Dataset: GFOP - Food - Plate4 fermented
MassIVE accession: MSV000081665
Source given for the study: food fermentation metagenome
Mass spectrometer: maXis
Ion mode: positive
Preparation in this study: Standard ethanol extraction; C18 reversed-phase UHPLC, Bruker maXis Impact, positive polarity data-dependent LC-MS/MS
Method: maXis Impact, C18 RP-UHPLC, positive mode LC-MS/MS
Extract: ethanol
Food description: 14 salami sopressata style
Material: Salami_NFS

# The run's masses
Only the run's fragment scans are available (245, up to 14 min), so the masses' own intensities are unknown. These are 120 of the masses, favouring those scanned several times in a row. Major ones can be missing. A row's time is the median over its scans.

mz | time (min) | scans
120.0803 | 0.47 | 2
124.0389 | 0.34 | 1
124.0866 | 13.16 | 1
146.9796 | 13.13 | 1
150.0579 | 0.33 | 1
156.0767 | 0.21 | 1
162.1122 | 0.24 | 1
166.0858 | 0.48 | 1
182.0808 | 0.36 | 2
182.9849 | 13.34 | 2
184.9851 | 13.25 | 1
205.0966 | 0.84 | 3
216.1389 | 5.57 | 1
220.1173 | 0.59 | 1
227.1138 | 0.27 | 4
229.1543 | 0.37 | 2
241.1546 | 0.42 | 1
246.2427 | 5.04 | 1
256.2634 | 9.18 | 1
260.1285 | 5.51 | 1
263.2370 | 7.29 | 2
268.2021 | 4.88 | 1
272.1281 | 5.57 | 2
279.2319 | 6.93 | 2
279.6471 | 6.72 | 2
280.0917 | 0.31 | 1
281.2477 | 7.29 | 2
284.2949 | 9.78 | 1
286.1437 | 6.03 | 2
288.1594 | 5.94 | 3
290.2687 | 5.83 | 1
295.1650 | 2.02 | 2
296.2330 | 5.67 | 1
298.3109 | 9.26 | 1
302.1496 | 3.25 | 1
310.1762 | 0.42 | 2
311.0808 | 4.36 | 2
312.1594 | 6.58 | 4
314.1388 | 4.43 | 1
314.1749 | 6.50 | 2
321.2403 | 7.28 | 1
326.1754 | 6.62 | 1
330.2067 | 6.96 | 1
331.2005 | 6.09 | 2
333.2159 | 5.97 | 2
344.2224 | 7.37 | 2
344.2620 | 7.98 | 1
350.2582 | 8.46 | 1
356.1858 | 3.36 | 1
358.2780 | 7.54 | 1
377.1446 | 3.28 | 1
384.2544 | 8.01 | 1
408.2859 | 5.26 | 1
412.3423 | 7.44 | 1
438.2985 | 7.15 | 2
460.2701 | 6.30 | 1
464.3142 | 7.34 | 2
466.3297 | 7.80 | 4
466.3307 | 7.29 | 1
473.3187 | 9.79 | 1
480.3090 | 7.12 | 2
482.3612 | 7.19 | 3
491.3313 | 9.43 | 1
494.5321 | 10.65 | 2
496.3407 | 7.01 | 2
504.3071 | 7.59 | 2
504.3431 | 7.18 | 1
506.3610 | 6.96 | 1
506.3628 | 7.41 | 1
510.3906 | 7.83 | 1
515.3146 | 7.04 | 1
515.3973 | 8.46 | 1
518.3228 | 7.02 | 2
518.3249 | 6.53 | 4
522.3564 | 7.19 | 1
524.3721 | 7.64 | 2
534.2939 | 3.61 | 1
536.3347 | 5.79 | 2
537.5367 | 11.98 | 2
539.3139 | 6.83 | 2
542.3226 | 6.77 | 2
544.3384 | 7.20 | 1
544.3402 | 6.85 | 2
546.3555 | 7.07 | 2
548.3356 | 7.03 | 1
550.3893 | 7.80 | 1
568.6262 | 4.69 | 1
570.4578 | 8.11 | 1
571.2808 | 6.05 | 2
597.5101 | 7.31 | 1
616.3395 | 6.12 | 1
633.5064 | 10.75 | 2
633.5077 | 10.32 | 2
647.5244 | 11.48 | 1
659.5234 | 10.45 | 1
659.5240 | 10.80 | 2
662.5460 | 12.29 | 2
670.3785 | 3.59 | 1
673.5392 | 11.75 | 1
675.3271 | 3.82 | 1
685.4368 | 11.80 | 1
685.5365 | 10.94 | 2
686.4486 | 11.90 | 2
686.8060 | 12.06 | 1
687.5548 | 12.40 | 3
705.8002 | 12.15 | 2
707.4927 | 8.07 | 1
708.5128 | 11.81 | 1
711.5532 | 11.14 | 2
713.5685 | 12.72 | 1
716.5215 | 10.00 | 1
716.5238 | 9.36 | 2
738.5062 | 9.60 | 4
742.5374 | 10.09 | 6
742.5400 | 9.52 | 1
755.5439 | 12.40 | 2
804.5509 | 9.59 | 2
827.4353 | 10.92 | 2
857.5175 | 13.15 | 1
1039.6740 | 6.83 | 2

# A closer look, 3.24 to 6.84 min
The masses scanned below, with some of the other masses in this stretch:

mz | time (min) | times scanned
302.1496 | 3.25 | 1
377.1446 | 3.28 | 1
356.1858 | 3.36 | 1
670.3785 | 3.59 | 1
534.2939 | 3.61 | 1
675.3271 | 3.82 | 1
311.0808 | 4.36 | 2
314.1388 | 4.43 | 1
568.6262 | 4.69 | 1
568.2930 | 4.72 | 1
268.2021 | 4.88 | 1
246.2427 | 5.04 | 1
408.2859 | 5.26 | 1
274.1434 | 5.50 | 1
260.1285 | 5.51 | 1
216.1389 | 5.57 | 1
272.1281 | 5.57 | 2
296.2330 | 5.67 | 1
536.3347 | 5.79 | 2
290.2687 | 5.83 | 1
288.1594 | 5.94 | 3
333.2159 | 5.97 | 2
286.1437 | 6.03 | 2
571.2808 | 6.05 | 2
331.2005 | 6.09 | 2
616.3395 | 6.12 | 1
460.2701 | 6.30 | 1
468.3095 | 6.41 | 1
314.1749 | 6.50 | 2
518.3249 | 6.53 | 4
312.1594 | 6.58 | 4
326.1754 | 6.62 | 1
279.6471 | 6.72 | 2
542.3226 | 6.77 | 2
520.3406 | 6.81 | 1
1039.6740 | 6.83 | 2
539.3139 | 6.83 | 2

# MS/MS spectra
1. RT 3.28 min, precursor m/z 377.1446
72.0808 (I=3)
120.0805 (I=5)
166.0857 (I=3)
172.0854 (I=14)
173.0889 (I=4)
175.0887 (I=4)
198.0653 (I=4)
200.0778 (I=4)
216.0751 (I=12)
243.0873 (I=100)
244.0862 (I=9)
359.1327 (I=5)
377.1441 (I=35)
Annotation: [M+H]+ of C17H20N4O6. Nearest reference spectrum Riboflavin, Cc1cc2nc3c(=O)[nH]c(=O)nc-3n(CC(O)C(O)C(O)CO)c2cc1C; the fit is partial, so an isomer is as likely. Class: Pteridines and derivatives.
Annotated peaks: 198.0653: C11H8N3O+; 359.1327: C17H19N4O5+ loss of H2O; 377.1441: precursor

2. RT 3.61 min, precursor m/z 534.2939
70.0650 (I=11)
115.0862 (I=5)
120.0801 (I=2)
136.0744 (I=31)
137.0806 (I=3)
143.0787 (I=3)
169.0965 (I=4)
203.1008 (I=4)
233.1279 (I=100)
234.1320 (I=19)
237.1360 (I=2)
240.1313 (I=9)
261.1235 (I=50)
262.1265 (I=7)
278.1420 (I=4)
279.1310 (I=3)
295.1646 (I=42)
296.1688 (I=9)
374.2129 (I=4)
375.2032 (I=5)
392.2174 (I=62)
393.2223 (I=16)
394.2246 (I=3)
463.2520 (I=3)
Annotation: Ion C26H40N5O7+, likely [M+H]+ of C26H39N5O7; structure open. Likely class: Polypeptides.
Annotated peaks: 70.0650: C4H8N+; 115.0862: C5H11N2O+; 233.1279: C13H17N2O2+; 261.1235: C14H17N2O3+; 295.1646: C15H23N2O4+; 392.2174: C20H30N3O5+
Possible structures for C26H39N5O7 [M+H]+ (probability): CC(C)CC(NC(=O)C(Cc1ccc(O)cc1)NC(=O)C1CCCN1C(=O)C(C)NC(=O)C(C)N)C(=O)O (in silico) 13%; CCC(C)C(NC(=O)C(Cc1ccc(O)cc1)NC(=O)C1CCCN1C(=O)C(C)NC(=O)C(C)N)C(=O)O (in silico) 7%; not listed 80%

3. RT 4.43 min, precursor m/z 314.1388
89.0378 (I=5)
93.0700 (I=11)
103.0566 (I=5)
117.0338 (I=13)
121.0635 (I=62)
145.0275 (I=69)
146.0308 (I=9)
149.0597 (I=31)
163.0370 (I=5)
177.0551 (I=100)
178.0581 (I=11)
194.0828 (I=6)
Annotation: [M+H]+ of feruloyltyramine (C18H19NO4); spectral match. Oc1ccc(C=CC(=O)NCCc2ccc(O)cc2)cc1OC. Belongs to Benzenoids > Phenols.
Annotated peaks: 89.0378: C7H5+; 93.0700: C7H9+; 117.0338: C8H5O+; 145.0275: C9H5O2+; 149.0597: C9H9O2+ (*C=Cc1ccc(O)c(OC)c1); 177.0551: C10H9O3+ feruloyl acylium

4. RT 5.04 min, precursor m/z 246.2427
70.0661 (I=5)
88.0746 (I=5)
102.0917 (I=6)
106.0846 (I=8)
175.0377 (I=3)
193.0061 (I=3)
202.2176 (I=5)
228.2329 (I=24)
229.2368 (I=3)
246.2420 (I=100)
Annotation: Composition C14H32NO2+; not identified further.
Annotated peaks: 88.0746: C4H10NO+; 102.0917: C5H12NO+; 228.2329: C14H30NO+ loss of H2O; 246.2420: precursor
Possible structures (probability): 2-[decyl(2-hydroxyethyl)amino]ethanol, CCCCCCCCCCN(CCO)CCO as [M+H]+ 43%; Myristic acid, CCCCCCCCCCCCCC(=O)O as [M+NH4]+ 12%; not listed 45%

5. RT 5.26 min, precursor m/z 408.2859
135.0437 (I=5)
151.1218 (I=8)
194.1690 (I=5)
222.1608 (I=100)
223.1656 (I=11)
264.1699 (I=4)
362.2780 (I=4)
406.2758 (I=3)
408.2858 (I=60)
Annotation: Best formula C22H37N3O4 as [M+H]+; not identified further.
Annotated peaks: 135.0437: C8H7O2+; 151.1218: C9H15N2+; 264.1699: C14H22N3O2+; 362.2780: C21H36N3O2+ loss of CH2O2; 408.2858: precursor

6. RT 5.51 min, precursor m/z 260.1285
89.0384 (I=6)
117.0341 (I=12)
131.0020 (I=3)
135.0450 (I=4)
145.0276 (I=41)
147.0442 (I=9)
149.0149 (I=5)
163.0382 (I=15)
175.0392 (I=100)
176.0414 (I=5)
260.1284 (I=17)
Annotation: Level 2: Ilepcimide | C15H17NO3 | [M+H]+ | O=C(C=Cc1ccc2c(c1)OCO2)N1CCCCC1. (Phenylpropanoids and polyketides > Cinnamic acids and derivatives).
Annotated peaks: 89.0384: C7H5+; 117.0341: C8H5O+; 145.0276: C9H5O2+; 147.0442: C9H7O2+ coumaroyl acylium; 163.0382: C9H7O3+ caffeoyl acylium; 175.0392: C10H7O3+ (*C(=O)C=Cc1ccc2c(c1)OCO2); 260.1284: precursor

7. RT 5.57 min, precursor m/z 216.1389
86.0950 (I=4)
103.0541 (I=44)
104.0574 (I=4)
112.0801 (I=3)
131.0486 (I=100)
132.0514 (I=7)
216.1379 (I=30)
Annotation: Composition C14H18NO+; not identified further. Likely class: Cinnamic acids and derivatives.
Annotated peaks: 103.0541: C8H7+; 131.0486: C9H7O+ loss of C5H11N; 216.1379: precursor

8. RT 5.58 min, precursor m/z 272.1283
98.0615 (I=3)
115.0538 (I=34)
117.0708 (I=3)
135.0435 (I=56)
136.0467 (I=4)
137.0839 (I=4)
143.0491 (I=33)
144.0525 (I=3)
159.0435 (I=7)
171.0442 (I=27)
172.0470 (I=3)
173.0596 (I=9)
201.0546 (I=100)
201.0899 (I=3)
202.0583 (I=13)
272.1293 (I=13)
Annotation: Piperyline, C16H17NO3, [M+H]+, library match (level 2). SMILES O=C(C=CC=Cc1ccc2c(c1)OCO2)N1CCCC1 Isomers are not excluded. Class: Organoheterocyclic compounds / Benzodioxoles.
Annotated peaks: 115.0538: C9H7+; 135.0435: C8H7O2+; 143.0491: C10H7O+; 159.0435: C10H7O2+; 171.0442: C11H7O2+; 173.0596: C11H9O2+ (*C=CC=Cc1ccc2c(c1)OCO2); 201.0546: C12H9O3+ (*C(=O)C=CC=Cc1ccc2c(c1)OCO2); 272.1293: precursor

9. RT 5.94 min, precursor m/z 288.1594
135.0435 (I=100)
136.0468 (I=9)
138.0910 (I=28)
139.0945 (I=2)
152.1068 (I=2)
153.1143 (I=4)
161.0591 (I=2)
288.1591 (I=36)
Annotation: Neutral formula C17H21NO3 ([M+H]+); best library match Piperanine, SMILES O=C(C=CCCc1ccc2c(c1)OCO2)N1CCCCC1. A positional isomer or stereoisomer could give the same spectrum. (Benzodioxoles).
Annotated peaks: 135.0435: C8H7O2+ methylenedioxybenzyl or methoxybenzoyl; 138.0910: C8H12NO+ (*C=CC(=O)N1CCCCC1); 152.1068: C9H14NO+ (*CC=CC(=O)N1CCCCC1); 161.0591: C10H9O2+; 288.1591: precursor

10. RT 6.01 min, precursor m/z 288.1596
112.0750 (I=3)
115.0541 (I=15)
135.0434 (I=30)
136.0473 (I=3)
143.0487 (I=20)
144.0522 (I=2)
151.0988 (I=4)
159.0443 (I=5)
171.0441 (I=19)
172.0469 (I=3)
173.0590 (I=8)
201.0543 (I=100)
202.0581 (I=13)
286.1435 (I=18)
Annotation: Composition C17H22NO3+; not identified further. Likely class: Benzodioxoles.
Annotated peaks: 115.0541: C9H7+; 135.0434: C8H7O2+; 143.0487: C10H7O+; 159.0443: C10H7O2+; 171.0441: C11H7O2+; 173.0590: C11H9O2+; 201.0543: C12H9O3+ loss of C5H13N

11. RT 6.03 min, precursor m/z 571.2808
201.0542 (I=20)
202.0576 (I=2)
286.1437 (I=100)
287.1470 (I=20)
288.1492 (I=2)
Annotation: Composition C34H39N2O6+; not identified further. Likely class: Benzodioxoles.
Annotated peaks: 201.0542: C12H9O3+; 286.1437: C17H20NO3+

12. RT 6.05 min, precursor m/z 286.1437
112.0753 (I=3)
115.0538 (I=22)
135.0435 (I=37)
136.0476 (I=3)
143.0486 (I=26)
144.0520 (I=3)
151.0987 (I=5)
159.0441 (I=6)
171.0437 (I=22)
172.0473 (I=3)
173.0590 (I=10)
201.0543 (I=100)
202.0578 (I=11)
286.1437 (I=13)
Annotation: Piperine, C17H19NO3, [M+H]+, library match (level 2). SMILES O=C(C=CC=Cc1ccc2c(c1)OCO2)N1CCCCC1 No standard was run, so an isomer is possible. Belongs to Alkaloids and derivatives.
Annotated peaks: 112.0753: C6H10NO+ (*C(=O)N1CCCCC1); 115.0538: C9H7+; 135.0435: C8H7O2+; 143.0486: C10H7O+; 159.0441: C10H7O2+; 171.0437: C11H7O2+; 173.0590: C11H9O2+ (*C=CC=Cc1ccc2c(c1)OCO2); 201.0543: C12H9O3+ (*C(=O)C=CC=Cc1ccc2c(c1)OCO2); 286.1437: precursor

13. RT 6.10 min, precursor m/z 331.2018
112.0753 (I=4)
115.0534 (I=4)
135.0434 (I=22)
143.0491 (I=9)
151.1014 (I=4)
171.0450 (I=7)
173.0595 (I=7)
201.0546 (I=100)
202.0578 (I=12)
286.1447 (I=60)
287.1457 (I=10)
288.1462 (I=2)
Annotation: Ion C19H27N2O3+, likely [M+H]+ of C19H26N2O3; structure open. Likely class: Benzodioxoles.
Annotated peaks: 115.0534: C9H7+; 135.0434: C8H7O2+; 143.0491: C10H7O+; 173.0595: C11H9O2+; 201.0546: C12H9O3+; 286.1447: C17H20NO3+ loss of C2H7N

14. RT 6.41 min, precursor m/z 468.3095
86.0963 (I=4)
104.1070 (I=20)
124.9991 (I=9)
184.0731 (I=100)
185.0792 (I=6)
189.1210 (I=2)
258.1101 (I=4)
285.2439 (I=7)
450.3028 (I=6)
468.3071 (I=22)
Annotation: Fragments are those of a lysophosphatidylcholine. Mass fits LPC 14:0, C22H46NO7P, as [M+H]+.
Annotated peaks: 86.0963: C5H12N+; 104.1070: C5H14NO+; 124.9991: C2H6O4P+; 184.0731: C5H15NO4P+; 468.3071: precursor

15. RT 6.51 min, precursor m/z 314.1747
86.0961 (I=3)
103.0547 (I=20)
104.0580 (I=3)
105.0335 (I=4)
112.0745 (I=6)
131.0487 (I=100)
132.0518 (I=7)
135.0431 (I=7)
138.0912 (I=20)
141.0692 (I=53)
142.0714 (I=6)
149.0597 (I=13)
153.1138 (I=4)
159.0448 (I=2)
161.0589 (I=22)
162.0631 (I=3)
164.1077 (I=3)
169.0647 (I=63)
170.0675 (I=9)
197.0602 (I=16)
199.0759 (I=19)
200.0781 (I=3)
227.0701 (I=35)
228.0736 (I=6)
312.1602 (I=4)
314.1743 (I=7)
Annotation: Composition C19H24NO3+; not identified further. Likely class: Benzodioxoles.
Annotated peaks: 103.0547: C8H7+; 112.0745: C6H10NO+; 131.0487: C9H7O+; 135.0431: C8H7O2+; 138.0912: C8H12NO+; 141.0692: C11H9+; 149.0597: C9H9O2+; 161.0589: C10H9O2+; 169.0647: C12H9O+; 197.0602: C13H9O2+; 199.0759: C13H11O2+; 227.0701: C14H11O3+ loss of C5H13N; 314.1743: precursor

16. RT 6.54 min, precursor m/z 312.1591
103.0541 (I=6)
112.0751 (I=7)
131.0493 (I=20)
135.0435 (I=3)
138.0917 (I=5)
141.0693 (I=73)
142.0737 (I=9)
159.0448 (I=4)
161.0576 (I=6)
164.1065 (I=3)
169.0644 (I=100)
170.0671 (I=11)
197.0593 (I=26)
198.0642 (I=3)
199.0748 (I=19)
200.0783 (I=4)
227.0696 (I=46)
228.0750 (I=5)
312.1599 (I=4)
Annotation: Composition C19H22NO3+; not identified further. Likely class: Benzodioxoles.
Annotated peaks: 103.0541: C8H7+; 112.0751: C6H10NO+; 131.0493: C9H7O+; 138.0917: C8H12NO+; 141.0693: C11H9+; 169.0644: C12H9O+; 197.0593: C13H9O2+; 199.0748: C13H11O2+; 227.0696: C14H11O3+ loss of C5H11N; 312.1599: precursor

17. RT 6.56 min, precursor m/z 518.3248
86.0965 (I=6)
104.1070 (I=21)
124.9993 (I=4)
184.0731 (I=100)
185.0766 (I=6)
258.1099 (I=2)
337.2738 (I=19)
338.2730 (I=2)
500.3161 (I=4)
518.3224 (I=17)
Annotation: LPC 18:3, C26H48NO7P, [M+H]+; lysophosphatidylcholine by its class-specific fragments. The chain is known only by its carbons and double bonds.
Annotated peaks: 86.0965: C5H12N+; 104.1070: C5H14NO+; 124.9993: C2H6O4P+; 184.0731: C5H15NO4P+; 337.2738: C21H37O3+; 518.3224: precursor

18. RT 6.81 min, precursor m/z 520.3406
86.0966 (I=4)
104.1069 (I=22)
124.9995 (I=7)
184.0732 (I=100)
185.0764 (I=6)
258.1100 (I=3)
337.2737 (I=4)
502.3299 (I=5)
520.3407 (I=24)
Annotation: Level 3: LPC 18:2 | C26H50NO7P | [M+H]+. The chain is known only by its carbons and double bonds.
Annotated peaks: 86.0966: C5H12N+; 104.1069: C5H14NO+; 124.9995: C2H6O4P+; 184.0732: C5H15NO4P+; 502.3299: C26H49NO6P+ loss of H2O; 520.3407: precursor

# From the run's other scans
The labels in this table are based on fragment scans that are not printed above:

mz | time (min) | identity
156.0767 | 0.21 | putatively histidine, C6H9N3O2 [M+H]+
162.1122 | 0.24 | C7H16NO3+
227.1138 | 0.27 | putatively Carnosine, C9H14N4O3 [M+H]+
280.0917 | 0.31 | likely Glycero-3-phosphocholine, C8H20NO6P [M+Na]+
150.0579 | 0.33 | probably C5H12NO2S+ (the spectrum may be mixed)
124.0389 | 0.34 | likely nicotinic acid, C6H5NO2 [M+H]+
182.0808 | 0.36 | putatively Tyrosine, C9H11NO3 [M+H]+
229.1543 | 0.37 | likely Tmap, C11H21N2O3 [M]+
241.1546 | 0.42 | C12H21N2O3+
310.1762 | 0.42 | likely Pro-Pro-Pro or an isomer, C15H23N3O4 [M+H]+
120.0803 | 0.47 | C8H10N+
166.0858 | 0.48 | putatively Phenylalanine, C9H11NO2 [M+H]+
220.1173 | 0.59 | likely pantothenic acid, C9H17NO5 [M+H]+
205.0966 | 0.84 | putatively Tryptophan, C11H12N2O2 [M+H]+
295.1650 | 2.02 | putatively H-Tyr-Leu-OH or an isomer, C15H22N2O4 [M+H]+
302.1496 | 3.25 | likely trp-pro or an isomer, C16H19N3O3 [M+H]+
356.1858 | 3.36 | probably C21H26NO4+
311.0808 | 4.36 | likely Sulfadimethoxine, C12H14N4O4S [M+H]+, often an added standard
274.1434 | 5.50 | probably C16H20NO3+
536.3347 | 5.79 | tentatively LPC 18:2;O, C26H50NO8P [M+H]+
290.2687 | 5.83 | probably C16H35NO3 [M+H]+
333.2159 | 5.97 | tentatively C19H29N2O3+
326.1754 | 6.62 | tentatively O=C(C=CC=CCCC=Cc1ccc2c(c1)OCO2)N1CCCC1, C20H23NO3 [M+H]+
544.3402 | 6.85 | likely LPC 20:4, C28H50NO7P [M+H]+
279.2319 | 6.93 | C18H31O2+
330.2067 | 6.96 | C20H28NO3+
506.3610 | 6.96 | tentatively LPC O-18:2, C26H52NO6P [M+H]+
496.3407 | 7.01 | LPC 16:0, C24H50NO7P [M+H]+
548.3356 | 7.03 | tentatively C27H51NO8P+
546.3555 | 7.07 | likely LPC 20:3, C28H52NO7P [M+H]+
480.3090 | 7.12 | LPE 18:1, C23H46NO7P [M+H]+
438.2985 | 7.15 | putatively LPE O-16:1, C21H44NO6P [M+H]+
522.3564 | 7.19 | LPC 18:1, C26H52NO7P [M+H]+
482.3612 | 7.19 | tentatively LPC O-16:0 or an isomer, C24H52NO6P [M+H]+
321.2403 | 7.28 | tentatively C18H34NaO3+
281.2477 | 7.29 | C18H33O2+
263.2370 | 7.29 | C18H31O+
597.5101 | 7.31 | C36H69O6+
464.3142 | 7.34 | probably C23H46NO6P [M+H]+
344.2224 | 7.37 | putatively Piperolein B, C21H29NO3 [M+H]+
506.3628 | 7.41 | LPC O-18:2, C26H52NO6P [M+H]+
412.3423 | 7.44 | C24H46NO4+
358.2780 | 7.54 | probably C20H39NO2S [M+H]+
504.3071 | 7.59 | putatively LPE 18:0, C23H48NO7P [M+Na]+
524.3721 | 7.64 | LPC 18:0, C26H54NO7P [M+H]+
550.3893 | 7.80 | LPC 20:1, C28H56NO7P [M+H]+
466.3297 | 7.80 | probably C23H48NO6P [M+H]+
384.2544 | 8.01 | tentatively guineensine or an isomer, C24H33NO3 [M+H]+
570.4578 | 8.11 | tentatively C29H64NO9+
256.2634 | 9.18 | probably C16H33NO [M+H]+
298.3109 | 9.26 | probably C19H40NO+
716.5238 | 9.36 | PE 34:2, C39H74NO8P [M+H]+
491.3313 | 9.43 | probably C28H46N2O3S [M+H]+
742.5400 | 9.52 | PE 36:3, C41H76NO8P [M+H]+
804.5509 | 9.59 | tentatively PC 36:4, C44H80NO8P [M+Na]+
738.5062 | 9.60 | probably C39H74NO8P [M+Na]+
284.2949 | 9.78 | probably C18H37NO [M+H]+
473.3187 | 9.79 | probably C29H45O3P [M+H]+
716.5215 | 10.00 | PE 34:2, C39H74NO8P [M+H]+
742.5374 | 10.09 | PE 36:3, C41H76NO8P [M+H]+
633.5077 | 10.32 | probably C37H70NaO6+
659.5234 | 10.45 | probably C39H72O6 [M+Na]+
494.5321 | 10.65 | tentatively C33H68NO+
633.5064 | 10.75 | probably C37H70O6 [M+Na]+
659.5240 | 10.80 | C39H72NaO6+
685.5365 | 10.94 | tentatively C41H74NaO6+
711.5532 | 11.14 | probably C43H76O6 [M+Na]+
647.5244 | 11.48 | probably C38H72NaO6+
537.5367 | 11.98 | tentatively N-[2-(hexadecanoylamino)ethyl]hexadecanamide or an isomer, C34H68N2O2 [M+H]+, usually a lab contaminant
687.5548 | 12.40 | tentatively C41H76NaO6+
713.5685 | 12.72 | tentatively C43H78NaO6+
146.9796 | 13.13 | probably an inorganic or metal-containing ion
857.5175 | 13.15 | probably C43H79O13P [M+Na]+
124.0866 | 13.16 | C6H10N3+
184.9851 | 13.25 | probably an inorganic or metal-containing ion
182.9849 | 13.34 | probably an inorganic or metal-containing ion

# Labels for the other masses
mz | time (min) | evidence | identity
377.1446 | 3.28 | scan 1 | tentatively Riboflavin or an isomer, C17H20N4O6 [M+H]+
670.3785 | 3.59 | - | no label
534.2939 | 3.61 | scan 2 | probably C26H39N5O7 [M+H]+
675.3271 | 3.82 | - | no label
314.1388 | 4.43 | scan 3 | putatively feruloyltyramine, C18H19NO4 [M+H]+
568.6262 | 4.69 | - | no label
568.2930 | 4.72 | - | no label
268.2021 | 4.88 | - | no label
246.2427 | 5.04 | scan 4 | C14H32NO2+
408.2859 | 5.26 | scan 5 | probably C22H37N3O4 [M+H]+
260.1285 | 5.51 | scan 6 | putatively Ilepcimide, C15H17NO3 [M+H]+
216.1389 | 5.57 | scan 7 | C14H18NO+
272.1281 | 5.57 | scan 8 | putatively Piperyline, C16H17NO3 [M+H]+
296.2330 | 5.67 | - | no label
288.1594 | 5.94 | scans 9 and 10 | putatively Piperanine, C17H21NO3 [M+H]+
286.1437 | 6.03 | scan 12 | putatively Piperine, C17H19NO3 [M+H]+
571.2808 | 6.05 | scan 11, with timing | probably [2M+H]+ of the molecule that gives 286.1437 (putatively Piperine)
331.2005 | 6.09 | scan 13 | probably C19H26N2O3 [M+H]+
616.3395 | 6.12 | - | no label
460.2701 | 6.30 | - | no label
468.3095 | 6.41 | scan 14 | LPC 14:0, C22H46NO7P [M+H]+
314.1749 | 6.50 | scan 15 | C19H24NO3+
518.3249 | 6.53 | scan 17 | LPC 18:3, C26H48NO7P [M+H]+
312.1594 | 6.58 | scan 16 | C19H22NO3+
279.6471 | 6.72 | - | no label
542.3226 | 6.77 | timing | probably [M+Na]+ of the molecule that gives 520.3406 (LPC 18:2)
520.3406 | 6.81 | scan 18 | LPC 18:2, C26H50NO7P [M+H]+
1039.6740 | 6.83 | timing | probably [2M+H]+ of the molecule that gives 520.3406 (LPC 18:2)
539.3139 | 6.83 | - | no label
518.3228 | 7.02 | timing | probably [M+Na]+ of the molecule that gives 496.3407 (LPC 16:0)
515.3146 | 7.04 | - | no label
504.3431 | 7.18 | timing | probably [M+Na]+ of the molecule that gives 482.3612 (tentatively LPC O-16:0 or an isomer)
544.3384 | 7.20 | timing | probably [M+Na]+ of the molecule that gives 522.3564 (LPC 18:1)
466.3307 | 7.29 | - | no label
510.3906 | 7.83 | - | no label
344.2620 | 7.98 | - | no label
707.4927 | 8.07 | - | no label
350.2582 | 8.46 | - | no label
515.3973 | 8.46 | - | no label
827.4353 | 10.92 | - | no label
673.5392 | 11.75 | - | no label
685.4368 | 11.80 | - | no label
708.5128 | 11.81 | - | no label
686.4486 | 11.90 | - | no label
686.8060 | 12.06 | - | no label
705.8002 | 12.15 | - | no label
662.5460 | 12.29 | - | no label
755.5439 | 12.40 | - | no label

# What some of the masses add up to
- At 6.03 min, 2 masses probably come from one molecule, putatively Piperine (C17H19NO3): 286.1437 [M+H]+ and 571.2808 [2M+H]+.
- At 6.81 min, 3 masses probably come from one molecule, LPC 18:2 (C26H50NO7P): 520.3406 [M+H]+, 542.3226 [M+Na]+ and 1039.6740 [2M+H]+.
- At 7.01 min, 2 masses probably come from one molecule, LPC 16:0 (C24H50NO7P): 496.3407 [M+H]+ and 518.3228 [M+Na]+.
- At 7.19 min, 2 masses probably come from one molecule, LPC 18:1 (C26H52NO7P): 522.3564 [M+H]+ and 544.3384 [M+Na]+.
- At 7.19 min, 2 masses probably come from one molecule, tentatively LPC O-16:0 or an isomer (C24H52NO6P): 482.3612 [M+H]+ and 504.3431 [M+Na]+.